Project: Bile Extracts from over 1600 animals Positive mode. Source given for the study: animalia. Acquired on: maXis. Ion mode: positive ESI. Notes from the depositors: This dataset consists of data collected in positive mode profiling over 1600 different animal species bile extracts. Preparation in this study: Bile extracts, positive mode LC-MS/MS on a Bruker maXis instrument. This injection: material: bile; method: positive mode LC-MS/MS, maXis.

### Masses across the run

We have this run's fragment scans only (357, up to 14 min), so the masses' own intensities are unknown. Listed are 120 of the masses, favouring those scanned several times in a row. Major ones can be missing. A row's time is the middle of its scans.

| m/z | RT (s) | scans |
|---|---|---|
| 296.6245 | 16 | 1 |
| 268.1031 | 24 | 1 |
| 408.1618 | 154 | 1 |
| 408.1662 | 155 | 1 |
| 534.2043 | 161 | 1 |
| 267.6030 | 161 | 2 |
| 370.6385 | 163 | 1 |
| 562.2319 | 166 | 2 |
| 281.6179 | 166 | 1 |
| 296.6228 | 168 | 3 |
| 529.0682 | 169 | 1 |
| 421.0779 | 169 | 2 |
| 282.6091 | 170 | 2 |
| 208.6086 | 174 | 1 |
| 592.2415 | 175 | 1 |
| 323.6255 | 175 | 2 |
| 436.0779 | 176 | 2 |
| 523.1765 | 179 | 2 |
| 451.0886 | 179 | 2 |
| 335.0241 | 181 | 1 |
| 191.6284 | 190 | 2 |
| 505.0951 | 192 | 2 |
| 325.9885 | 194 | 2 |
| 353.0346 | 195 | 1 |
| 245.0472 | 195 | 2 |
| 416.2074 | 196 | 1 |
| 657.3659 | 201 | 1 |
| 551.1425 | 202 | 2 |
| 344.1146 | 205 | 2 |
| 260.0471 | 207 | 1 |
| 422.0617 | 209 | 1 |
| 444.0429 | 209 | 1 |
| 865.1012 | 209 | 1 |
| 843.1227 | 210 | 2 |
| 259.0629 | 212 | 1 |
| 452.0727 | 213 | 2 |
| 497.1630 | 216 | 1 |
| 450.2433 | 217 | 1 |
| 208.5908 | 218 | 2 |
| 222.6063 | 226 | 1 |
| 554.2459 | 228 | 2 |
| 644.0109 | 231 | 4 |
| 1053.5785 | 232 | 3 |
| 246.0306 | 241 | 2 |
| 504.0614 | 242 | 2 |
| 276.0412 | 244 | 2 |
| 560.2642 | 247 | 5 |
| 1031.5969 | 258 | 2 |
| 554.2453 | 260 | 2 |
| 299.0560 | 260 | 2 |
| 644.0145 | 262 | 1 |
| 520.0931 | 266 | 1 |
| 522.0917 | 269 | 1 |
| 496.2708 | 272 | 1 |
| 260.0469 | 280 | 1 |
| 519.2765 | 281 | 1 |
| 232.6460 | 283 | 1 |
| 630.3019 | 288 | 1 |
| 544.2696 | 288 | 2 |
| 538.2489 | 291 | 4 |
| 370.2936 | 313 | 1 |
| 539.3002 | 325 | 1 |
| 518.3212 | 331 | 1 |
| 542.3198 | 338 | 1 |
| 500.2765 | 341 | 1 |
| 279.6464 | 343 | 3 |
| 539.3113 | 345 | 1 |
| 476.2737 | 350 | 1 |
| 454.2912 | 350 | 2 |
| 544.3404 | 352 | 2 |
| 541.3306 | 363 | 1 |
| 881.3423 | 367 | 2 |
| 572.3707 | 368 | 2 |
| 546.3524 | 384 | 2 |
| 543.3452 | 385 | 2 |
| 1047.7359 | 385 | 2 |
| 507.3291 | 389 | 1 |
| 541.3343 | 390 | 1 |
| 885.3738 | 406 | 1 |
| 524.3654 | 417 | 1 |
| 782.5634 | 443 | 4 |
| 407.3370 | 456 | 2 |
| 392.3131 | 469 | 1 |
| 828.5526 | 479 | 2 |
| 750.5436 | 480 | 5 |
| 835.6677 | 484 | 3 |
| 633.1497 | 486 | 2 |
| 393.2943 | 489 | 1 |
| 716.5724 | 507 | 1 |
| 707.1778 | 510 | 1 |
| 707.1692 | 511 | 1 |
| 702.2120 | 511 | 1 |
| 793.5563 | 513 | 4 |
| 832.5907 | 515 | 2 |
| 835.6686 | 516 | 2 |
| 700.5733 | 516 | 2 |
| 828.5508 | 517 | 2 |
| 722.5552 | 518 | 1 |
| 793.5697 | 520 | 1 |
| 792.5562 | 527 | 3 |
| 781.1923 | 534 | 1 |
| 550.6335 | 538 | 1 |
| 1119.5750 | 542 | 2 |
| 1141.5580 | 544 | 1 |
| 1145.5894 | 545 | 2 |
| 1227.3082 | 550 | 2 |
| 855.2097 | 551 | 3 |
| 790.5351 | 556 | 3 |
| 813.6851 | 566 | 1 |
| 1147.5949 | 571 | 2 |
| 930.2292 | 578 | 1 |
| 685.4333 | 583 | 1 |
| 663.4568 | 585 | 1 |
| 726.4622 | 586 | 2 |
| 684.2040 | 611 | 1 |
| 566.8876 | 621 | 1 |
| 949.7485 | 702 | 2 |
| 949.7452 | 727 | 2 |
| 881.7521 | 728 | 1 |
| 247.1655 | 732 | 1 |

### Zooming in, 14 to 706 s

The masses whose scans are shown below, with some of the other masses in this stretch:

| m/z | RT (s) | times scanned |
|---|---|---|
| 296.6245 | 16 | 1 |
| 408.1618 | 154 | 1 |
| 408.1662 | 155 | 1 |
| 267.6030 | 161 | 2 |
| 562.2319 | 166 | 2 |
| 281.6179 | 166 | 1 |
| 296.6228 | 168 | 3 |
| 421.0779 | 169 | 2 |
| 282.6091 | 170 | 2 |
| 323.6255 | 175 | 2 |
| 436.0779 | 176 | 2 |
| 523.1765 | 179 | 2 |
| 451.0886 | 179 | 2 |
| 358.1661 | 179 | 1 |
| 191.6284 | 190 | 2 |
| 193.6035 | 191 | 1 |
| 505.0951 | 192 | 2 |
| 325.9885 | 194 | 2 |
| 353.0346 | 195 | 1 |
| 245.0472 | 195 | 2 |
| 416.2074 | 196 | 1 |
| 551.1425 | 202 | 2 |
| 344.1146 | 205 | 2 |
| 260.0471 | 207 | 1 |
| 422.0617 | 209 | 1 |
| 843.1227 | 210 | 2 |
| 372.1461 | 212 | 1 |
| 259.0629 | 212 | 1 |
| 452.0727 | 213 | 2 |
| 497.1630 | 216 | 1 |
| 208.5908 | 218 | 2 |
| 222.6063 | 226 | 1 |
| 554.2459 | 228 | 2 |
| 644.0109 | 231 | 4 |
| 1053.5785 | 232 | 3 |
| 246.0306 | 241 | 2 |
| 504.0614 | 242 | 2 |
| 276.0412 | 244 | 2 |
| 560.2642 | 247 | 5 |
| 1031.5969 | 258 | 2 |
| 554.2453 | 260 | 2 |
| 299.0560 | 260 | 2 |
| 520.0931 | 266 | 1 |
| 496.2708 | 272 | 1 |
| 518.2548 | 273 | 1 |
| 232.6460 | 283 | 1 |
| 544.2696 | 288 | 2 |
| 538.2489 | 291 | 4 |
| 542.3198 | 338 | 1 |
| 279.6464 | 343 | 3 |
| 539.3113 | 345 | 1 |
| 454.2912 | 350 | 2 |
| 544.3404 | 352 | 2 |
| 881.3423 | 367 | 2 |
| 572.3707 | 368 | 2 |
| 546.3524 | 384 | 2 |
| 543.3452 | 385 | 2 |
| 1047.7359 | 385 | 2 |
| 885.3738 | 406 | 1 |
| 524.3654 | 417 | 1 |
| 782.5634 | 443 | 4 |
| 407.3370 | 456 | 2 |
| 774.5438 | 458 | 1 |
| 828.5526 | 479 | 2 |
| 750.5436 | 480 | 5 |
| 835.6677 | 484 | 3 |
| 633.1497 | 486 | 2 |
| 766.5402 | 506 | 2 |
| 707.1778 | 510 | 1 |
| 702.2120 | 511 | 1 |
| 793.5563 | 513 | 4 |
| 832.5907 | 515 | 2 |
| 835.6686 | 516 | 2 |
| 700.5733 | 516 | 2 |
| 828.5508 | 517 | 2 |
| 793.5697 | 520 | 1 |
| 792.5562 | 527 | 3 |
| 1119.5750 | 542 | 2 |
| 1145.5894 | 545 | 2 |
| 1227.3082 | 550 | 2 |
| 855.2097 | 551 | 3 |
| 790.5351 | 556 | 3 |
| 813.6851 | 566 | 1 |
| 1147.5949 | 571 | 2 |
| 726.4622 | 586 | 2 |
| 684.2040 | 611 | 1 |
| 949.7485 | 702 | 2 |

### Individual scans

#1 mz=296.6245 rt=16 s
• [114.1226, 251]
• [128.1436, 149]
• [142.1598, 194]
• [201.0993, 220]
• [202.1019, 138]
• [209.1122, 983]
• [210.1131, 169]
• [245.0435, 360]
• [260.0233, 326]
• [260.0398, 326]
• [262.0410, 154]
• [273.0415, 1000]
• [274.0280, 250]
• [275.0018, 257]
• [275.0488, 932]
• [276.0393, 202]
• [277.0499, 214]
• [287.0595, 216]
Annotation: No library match. Formula: undetermined.

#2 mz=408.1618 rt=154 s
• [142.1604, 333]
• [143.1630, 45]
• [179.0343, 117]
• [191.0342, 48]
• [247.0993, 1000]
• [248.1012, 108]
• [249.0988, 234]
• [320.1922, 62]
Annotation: Tentative composition C20H26NO8+. This ion alone may not settle the call. (p = 0.52).
Peak formulas, by exact mass: 179.0343 = C9H7O4+; 191.0342 = C10H7O4+

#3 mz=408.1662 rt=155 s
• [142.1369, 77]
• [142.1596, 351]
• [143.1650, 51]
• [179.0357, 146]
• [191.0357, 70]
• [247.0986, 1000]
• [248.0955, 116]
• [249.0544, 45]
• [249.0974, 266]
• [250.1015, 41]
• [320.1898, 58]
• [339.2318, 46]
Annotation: Tentative composition C20H26NO8+. This ion alone may not settle the call. (p = 0.67).
Peak formulas, by exact mass: 142.1596 = C9H20N+; 249.0974 = C10H17O7+

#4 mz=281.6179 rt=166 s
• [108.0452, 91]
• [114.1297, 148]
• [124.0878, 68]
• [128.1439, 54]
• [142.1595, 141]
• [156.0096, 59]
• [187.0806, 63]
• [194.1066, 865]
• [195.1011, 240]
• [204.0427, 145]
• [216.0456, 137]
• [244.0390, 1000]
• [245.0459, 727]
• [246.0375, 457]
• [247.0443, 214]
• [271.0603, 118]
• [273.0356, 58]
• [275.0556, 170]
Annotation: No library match. Formula: undetermined.

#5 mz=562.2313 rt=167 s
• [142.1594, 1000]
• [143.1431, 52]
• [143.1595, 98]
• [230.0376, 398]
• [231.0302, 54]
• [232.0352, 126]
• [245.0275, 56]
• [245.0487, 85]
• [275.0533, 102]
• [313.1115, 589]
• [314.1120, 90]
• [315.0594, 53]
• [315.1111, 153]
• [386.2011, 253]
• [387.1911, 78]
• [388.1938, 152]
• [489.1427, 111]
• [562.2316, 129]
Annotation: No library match. Formula: undetermined. Neutral losses: C6H8O6 to 386.2011. Small ions: 142.1594 C9H20N+.

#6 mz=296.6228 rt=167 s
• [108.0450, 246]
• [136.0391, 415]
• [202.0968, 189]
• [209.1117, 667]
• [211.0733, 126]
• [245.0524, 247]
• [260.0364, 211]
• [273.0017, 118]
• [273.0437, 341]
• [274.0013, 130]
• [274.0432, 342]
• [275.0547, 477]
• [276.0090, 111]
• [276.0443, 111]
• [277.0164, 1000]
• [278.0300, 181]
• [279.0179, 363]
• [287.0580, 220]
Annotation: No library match. Formula: undetermined.

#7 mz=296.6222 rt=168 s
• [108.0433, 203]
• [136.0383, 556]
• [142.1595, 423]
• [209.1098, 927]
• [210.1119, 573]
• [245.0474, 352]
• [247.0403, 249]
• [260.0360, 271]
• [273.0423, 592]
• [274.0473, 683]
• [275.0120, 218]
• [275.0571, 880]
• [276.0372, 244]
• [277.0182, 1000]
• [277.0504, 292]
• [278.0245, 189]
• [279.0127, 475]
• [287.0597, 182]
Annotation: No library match. Formula: undetermined.

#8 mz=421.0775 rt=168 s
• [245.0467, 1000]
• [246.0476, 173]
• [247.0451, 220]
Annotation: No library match. Formula candidates: C18H18N2O8P+ 0.17. Neutral losses: C6H8O6 to 245.0467.

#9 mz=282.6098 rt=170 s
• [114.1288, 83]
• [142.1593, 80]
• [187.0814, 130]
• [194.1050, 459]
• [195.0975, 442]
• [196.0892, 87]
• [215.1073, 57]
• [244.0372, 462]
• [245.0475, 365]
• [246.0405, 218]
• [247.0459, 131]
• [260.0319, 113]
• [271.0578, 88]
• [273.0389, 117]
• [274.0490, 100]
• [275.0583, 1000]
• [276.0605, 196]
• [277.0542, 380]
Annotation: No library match. Formula: undetermined.

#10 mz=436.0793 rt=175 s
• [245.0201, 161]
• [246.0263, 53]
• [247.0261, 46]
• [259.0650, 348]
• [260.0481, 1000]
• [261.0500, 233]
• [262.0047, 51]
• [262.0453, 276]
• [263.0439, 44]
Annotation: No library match. Formula candidates: C18H18N3O8S+ 0.29. Neutral losses: C6H8O6 to 260.0481.

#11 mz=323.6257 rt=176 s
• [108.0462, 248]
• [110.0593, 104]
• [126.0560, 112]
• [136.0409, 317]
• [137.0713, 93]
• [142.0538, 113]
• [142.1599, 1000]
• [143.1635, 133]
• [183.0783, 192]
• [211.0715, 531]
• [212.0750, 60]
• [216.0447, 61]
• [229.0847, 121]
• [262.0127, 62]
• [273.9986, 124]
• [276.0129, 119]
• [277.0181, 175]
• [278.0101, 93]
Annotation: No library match. Formula: undetermined.

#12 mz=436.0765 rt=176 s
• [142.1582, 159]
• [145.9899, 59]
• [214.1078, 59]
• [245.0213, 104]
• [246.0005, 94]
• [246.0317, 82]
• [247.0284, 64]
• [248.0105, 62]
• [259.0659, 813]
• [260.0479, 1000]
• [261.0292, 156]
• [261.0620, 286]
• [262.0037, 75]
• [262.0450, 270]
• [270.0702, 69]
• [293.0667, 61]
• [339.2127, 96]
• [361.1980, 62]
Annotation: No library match. Formula candidates: C18H20ClNNaO8+ 0.18. Neutral losses: C6H8O6 to 260.0479. Small ions: 142.1582 C9H20N+.

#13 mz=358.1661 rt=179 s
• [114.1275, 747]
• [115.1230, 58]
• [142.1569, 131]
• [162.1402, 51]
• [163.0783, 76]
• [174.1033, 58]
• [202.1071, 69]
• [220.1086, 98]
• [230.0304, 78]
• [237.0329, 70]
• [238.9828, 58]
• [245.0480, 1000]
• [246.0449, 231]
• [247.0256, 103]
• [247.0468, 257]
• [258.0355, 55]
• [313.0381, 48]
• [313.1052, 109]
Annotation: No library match. Formula: undetermined. Small ions: 115.1230 C6H15N2+, 114.1275 C7H16N+.

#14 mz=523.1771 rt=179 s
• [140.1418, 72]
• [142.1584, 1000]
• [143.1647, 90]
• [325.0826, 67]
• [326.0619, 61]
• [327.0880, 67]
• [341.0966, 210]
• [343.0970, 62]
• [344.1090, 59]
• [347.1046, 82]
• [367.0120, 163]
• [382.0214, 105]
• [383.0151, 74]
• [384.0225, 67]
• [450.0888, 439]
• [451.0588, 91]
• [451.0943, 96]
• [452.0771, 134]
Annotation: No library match. Formula: undetermined. Small ions: 142.1584 C9H20N+, 140.1418 C9H18N+.

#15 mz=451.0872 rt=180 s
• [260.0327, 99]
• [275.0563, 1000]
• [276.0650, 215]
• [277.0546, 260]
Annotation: Tentative composition C20H19O12+. (p = 0.60).
Peak formulas, by exact mass: 275.0563 = C14H11O6+; 277.0546 = C10H13O9+

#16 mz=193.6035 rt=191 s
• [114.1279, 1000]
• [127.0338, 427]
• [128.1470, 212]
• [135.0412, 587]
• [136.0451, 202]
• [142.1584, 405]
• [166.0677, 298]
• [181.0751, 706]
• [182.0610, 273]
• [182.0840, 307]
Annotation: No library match. Formula: undetermined.

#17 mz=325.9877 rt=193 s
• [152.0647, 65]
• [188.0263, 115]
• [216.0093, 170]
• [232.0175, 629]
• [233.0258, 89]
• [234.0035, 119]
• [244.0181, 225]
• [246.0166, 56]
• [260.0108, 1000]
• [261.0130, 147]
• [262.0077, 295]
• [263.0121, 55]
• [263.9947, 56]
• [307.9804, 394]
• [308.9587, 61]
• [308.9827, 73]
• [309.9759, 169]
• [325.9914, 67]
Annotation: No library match. Formula candidates: C11H8N3O5S2+ 0.16.

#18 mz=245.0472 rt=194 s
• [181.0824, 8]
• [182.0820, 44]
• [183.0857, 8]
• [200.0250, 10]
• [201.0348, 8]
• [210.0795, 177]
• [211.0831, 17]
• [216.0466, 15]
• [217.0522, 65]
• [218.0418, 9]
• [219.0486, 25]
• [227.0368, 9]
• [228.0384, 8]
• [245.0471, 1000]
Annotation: Ion formula C13H10ClN2O+; adduct and structure open. (p = 0.95).
Peak formulas, by exact mass: 200.0250 = C12H7ClN+ (loss of CH3NO); 217.0522 = C12H10ClN2+ (loss of CO); 227.0368 = C13H8ClN2+ (loss of H2O); 245.0471 = C13H10ClN2O+ precursor

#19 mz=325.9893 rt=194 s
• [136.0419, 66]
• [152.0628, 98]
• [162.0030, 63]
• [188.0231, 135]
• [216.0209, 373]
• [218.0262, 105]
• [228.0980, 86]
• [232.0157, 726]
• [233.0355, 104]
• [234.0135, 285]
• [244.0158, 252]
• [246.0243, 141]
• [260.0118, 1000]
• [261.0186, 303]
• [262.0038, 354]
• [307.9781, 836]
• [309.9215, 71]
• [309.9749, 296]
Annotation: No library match. Formula: undetermined. Neutral losses: H2O to 307.9781, HPO3 to 246.0243.

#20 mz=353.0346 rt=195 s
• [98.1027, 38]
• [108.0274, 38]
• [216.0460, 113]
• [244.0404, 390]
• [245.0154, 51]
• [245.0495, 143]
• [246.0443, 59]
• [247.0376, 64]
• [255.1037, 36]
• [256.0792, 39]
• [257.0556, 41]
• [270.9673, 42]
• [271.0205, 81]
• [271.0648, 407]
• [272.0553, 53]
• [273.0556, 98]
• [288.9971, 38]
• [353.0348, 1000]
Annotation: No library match. Formula candidates: C15H14ClN2O4S+ 0.09.

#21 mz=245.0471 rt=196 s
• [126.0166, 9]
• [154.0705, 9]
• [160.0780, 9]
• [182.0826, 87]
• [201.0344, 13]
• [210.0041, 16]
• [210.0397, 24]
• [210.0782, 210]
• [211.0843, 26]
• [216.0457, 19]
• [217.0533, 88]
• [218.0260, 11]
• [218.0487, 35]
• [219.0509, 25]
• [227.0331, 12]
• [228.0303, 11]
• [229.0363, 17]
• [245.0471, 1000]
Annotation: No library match. Formula candidates: C13H10ClN2O+ 0.50. If right, neutral C13H9ClN2O, [M+H]+. Neutral losses: CO to 217.0533.

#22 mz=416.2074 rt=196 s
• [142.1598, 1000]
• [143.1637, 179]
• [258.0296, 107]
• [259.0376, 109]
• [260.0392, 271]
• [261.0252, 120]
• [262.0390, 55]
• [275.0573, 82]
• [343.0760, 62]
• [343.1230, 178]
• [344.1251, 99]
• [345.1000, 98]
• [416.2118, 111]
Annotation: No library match. Formula candidates: C23H31ClN3O2+ 0.14. Small ions: 142.1598 C9H20N+.

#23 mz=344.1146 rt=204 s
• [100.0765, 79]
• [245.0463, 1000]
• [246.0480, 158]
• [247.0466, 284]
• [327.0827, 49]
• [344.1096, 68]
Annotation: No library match. Formula candidates: C18H18NO6+ 0.20.

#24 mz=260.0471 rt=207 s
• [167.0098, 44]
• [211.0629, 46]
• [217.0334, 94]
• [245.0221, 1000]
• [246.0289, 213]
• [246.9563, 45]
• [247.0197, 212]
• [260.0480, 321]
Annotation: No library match. Formula candidates: C14H11ClNO2+ 0.37.

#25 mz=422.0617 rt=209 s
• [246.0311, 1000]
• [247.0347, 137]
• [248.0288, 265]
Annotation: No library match. Formula candidates: C19H17ClNO8+ 0.21. Neutral losses: C6H8O6 to 246.0311.

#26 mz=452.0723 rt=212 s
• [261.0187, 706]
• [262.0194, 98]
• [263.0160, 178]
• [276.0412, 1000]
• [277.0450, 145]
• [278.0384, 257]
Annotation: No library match. Formula candidates: C19H19NO10P+ 0.09. Neutral losses: C6H8O6 to 276.0412.

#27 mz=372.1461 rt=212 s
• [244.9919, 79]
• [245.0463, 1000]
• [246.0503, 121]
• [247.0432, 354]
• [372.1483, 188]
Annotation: Tentative composition C20H22NO6+. A better scan would help confirm this. (p = 0.70).
Peak formulas, by exact mass: 245.0463 = C13H9O5+

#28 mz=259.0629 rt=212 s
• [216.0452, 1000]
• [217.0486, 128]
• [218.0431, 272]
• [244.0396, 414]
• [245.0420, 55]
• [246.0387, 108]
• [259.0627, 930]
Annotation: Likely formula C14H11ClN2O ([M+H]+, ion C14H12ClN2O+). (p = 0.95).
Ranked candidates for C14H11ClN2O [M+H]+: 6-chloro-2-methoxyacridin-9-amine, COc1ccc2nc3cc(Cl)ccc3c(N)c2c1, p=22%; 2-(2-chloro-4-methoxyphenyl)-1H-benzimidazole, COc1ccc(-c2nc3ccccc3[nH]2)c(Cl)c1, p=5%; something else, p=73%

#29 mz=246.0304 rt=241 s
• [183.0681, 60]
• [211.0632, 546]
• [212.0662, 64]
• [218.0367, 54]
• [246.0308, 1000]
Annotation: Likely formula C13H8ClNO2 ([M+H]+, ion C13H9ClNO2+). (p = 0.80).
Peak formulas, by exact mass: 218.0367 = C12H9ClNO+ (loss of CO); 246.0308 = C13H9ClNO2+ precursor

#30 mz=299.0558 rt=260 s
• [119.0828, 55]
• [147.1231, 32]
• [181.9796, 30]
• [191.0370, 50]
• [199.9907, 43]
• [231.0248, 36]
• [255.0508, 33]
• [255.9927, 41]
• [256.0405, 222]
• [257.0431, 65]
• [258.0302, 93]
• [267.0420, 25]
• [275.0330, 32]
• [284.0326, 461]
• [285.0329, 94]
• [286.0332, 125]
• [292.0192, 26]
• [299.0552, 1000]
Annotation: Tentative composition C16H11O6+.

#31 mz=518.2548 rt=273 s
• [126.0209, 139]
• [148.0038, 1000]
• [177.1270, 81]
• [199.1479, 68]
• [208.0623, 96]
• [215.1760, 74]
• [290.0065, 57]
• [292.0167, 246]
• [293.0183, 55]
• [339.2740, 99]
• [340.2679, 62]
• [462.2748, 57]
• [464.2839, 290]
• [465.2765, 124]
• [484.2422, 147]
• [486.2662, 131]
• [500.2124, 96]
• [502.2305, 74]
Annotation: Tentative composition C26H41NNaO6S+. (p = 0.54). Class: Steroids and steroid derivatives.
Peak formulas, by exact mass: 126.0209 = C2H8NO3S+; 177.1270 = C12H17O+; 199.1479 = C15H19+; 208.0623 = C7H14NO4S+; 290.0065 = C11H9NNaO5S+; 340.2679 = C20H38NOS+

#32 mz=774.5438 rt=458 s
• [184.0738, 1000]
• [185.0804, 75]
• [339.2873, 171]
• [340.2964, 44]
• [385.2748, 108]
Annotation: Precursor ion composition C45H77NO7P+; no structure assigned.
Peak formulas, by exact mass: 185.0804 = C9H13O4+; 339.2873 = C21H39O3+; 385.2748 = C25H37O3+

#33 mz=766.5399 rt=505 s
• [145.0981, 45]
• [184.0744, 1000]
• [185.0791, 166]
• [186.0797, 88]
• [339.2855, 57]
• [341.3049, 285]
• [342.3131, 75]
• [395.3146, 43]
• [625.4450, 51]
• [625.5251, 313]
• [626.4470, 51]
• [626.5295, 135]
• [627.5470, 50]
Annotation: Ion formula C43H77NO8P+; adduct and structure open. (p = 0.99). Class: Glycerophospholipids.
Peak formulas, by exact mass: 339.2855 = C21H39O3+; 341.3049 = C21H41O3+; 342.3131 = C24H40N+; 395.3146 = C24H43O4+

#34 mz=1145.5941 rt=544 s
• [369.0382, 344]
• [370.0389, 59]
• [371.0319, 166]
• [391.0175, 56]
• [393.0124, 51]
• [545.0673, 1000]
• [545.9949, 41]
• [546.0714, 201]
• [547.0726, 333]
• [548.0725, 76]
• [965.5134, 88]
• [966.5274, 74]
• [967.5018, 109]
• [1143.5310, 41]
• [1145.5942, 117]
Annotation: Tentative composition C59H89N2O20+. Some main peaks are unassigned, so the spectrum may be mixed.

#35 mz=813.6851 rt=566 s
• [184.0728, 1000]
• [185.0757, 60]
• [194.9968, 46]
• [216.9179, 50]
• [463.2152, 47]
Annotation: Fragments are those of a sphingomyelin. Mass fits SM 42:2;O2, C47H93N2O6P, as [M+H]+. Sum composition; the individual chains are not resolved.
Peak formulas, by exact mass: 184.0728 = C5H15NO4P+

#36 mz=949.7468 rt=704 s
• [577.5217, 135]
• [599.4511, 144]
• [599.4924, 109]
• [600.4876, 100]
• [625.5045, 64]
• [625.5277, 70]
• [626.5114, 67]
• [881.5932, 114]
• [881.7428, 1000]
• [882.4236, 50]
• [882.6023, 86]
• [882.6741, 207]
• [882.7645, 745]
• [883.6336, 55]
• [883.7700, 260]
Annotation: Tentative composition C58H102NaO8+. This ion alone may not settle the call.

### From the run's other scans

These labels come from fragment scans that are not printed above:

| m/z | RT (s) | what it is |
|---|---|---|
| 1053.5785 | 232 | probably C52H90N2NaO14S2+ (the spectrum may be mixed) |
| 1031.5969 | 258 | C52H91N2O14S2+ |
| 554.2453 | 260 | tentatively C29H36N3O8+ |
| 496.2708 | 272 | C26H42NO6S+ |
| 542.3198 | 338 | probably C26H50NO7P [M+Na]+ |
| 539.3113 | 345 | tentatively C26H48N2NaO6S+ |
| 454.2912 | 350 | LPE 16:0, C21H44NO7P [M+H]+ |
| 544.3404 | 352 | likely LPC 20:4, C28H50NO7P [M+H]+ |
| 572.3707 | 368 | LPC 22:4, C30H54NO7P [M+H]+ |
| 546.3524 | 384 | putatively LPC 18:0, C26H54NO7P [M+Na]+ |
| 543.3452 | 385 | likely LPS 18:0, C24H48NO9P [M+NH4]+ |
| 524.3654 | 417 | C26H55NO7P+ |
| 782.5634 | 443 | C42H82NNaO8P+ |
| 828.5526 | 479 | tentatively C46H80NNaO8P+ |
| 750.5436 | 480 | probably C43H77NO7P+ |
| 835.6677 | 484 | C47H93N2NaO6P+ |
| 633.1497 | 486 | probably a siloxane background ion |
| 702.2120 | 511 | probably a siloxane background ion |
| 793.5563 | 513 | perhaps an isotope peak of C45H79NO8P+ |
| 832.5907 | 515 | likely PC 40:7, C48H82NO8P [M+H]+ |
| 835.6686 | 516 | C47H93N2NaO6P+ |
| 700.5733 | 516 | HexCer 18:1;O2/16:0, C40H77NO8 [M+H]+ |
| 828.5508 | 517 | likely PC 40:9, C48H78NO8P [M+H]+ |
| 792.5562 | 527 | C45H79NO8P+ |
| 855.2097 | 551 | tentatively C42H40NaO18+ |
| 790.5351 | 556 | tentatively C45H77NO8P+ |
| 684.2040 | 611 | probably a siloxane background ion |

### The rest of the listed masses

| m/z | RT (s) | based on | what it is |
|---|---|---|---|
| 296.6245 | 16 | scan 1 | no label |
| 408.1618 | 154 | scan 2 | tentatively C20H26NO8+ |
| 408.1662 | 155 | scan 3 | tentatively C20H26NO8+ |
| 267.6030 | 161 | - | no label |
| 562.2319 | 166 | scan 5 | no label |
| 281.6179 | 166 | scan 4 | no label |
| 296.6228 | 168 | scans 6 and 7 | no label |
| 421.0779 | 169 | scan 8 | no label |
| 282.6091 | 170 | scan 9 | no label |
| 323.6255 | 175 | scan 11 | no label |
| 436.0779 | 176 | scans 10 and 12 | no label |
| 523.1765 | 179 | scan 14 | no label |
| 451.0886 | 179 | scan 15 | tentatively C20H19O12+ |
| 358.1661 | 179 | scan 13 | no label |
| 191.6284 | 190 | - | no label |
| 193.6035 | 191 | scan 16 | no label |
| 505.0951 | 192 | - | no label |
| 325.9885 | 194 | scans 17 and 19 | no label |
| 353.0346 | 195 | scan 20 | no label |
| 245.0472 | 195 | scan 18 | C13H10ClN2O+ |
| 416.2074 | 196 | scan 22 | no label |
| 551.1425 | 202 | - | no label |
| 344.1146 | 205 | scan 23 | no label |
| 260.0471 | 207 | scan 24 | no label |
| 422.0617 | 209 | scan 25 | no label |
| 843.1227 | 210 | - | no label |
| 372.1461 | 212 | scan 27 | tentatively C20H22NO6+ |
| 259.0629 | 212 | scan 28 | probably C14H11ClN2O [M+H]+ |
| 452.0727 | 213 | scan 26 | no label |
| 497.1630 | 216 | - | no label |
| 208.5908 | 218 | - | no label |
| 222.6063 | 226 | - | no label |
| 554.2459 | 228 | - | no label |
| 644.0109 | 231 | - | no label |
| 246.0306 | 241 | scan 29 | probably C13H8ClNO2 [M+H]+ |
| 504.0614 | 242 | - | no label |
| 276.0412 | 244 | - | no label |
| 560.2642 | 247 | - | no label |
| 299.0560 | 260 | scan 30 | tentatively C16H11O6+ |
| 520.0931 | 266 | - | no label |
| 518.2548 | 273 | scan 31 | tentatively C26H41NNaO6S+ |
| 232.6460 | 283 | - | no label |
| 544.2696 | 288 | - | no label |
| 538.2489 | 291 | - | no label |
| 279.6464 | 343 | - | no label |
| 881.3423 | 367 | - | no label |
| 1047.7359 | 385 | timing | probably [2M+H]+ of the molecule that gives 546.3524 (putatively LPC 18:0) |
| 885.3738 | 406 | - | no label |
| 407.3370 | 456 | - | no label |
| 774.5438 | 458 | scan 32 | C45H77NO7P+ |
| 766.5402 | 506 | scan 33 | C43H77NO8P+ |
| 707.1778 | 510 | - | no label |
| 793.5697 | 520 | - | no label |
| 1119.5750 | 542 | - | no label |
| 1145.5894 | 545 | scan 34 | tentatively C59H89N2O20+ (the spectrum may be mixed) |
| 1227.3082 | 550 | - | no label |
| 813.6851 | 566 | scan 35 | SM 42:2;O2, C47H93N2O6P [M+H]+ |
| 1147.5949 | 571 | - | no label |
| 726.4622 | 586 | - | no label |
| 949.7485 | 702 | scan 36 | tentatively C58H102NaO8+ |

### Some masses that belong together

- At 384 s, 2 masses probably come from one molecule, putatively LPC 18:0 (C26H54NO7P): 546.3524 [M+Na]+ and 1047.7359 [2M+H]+.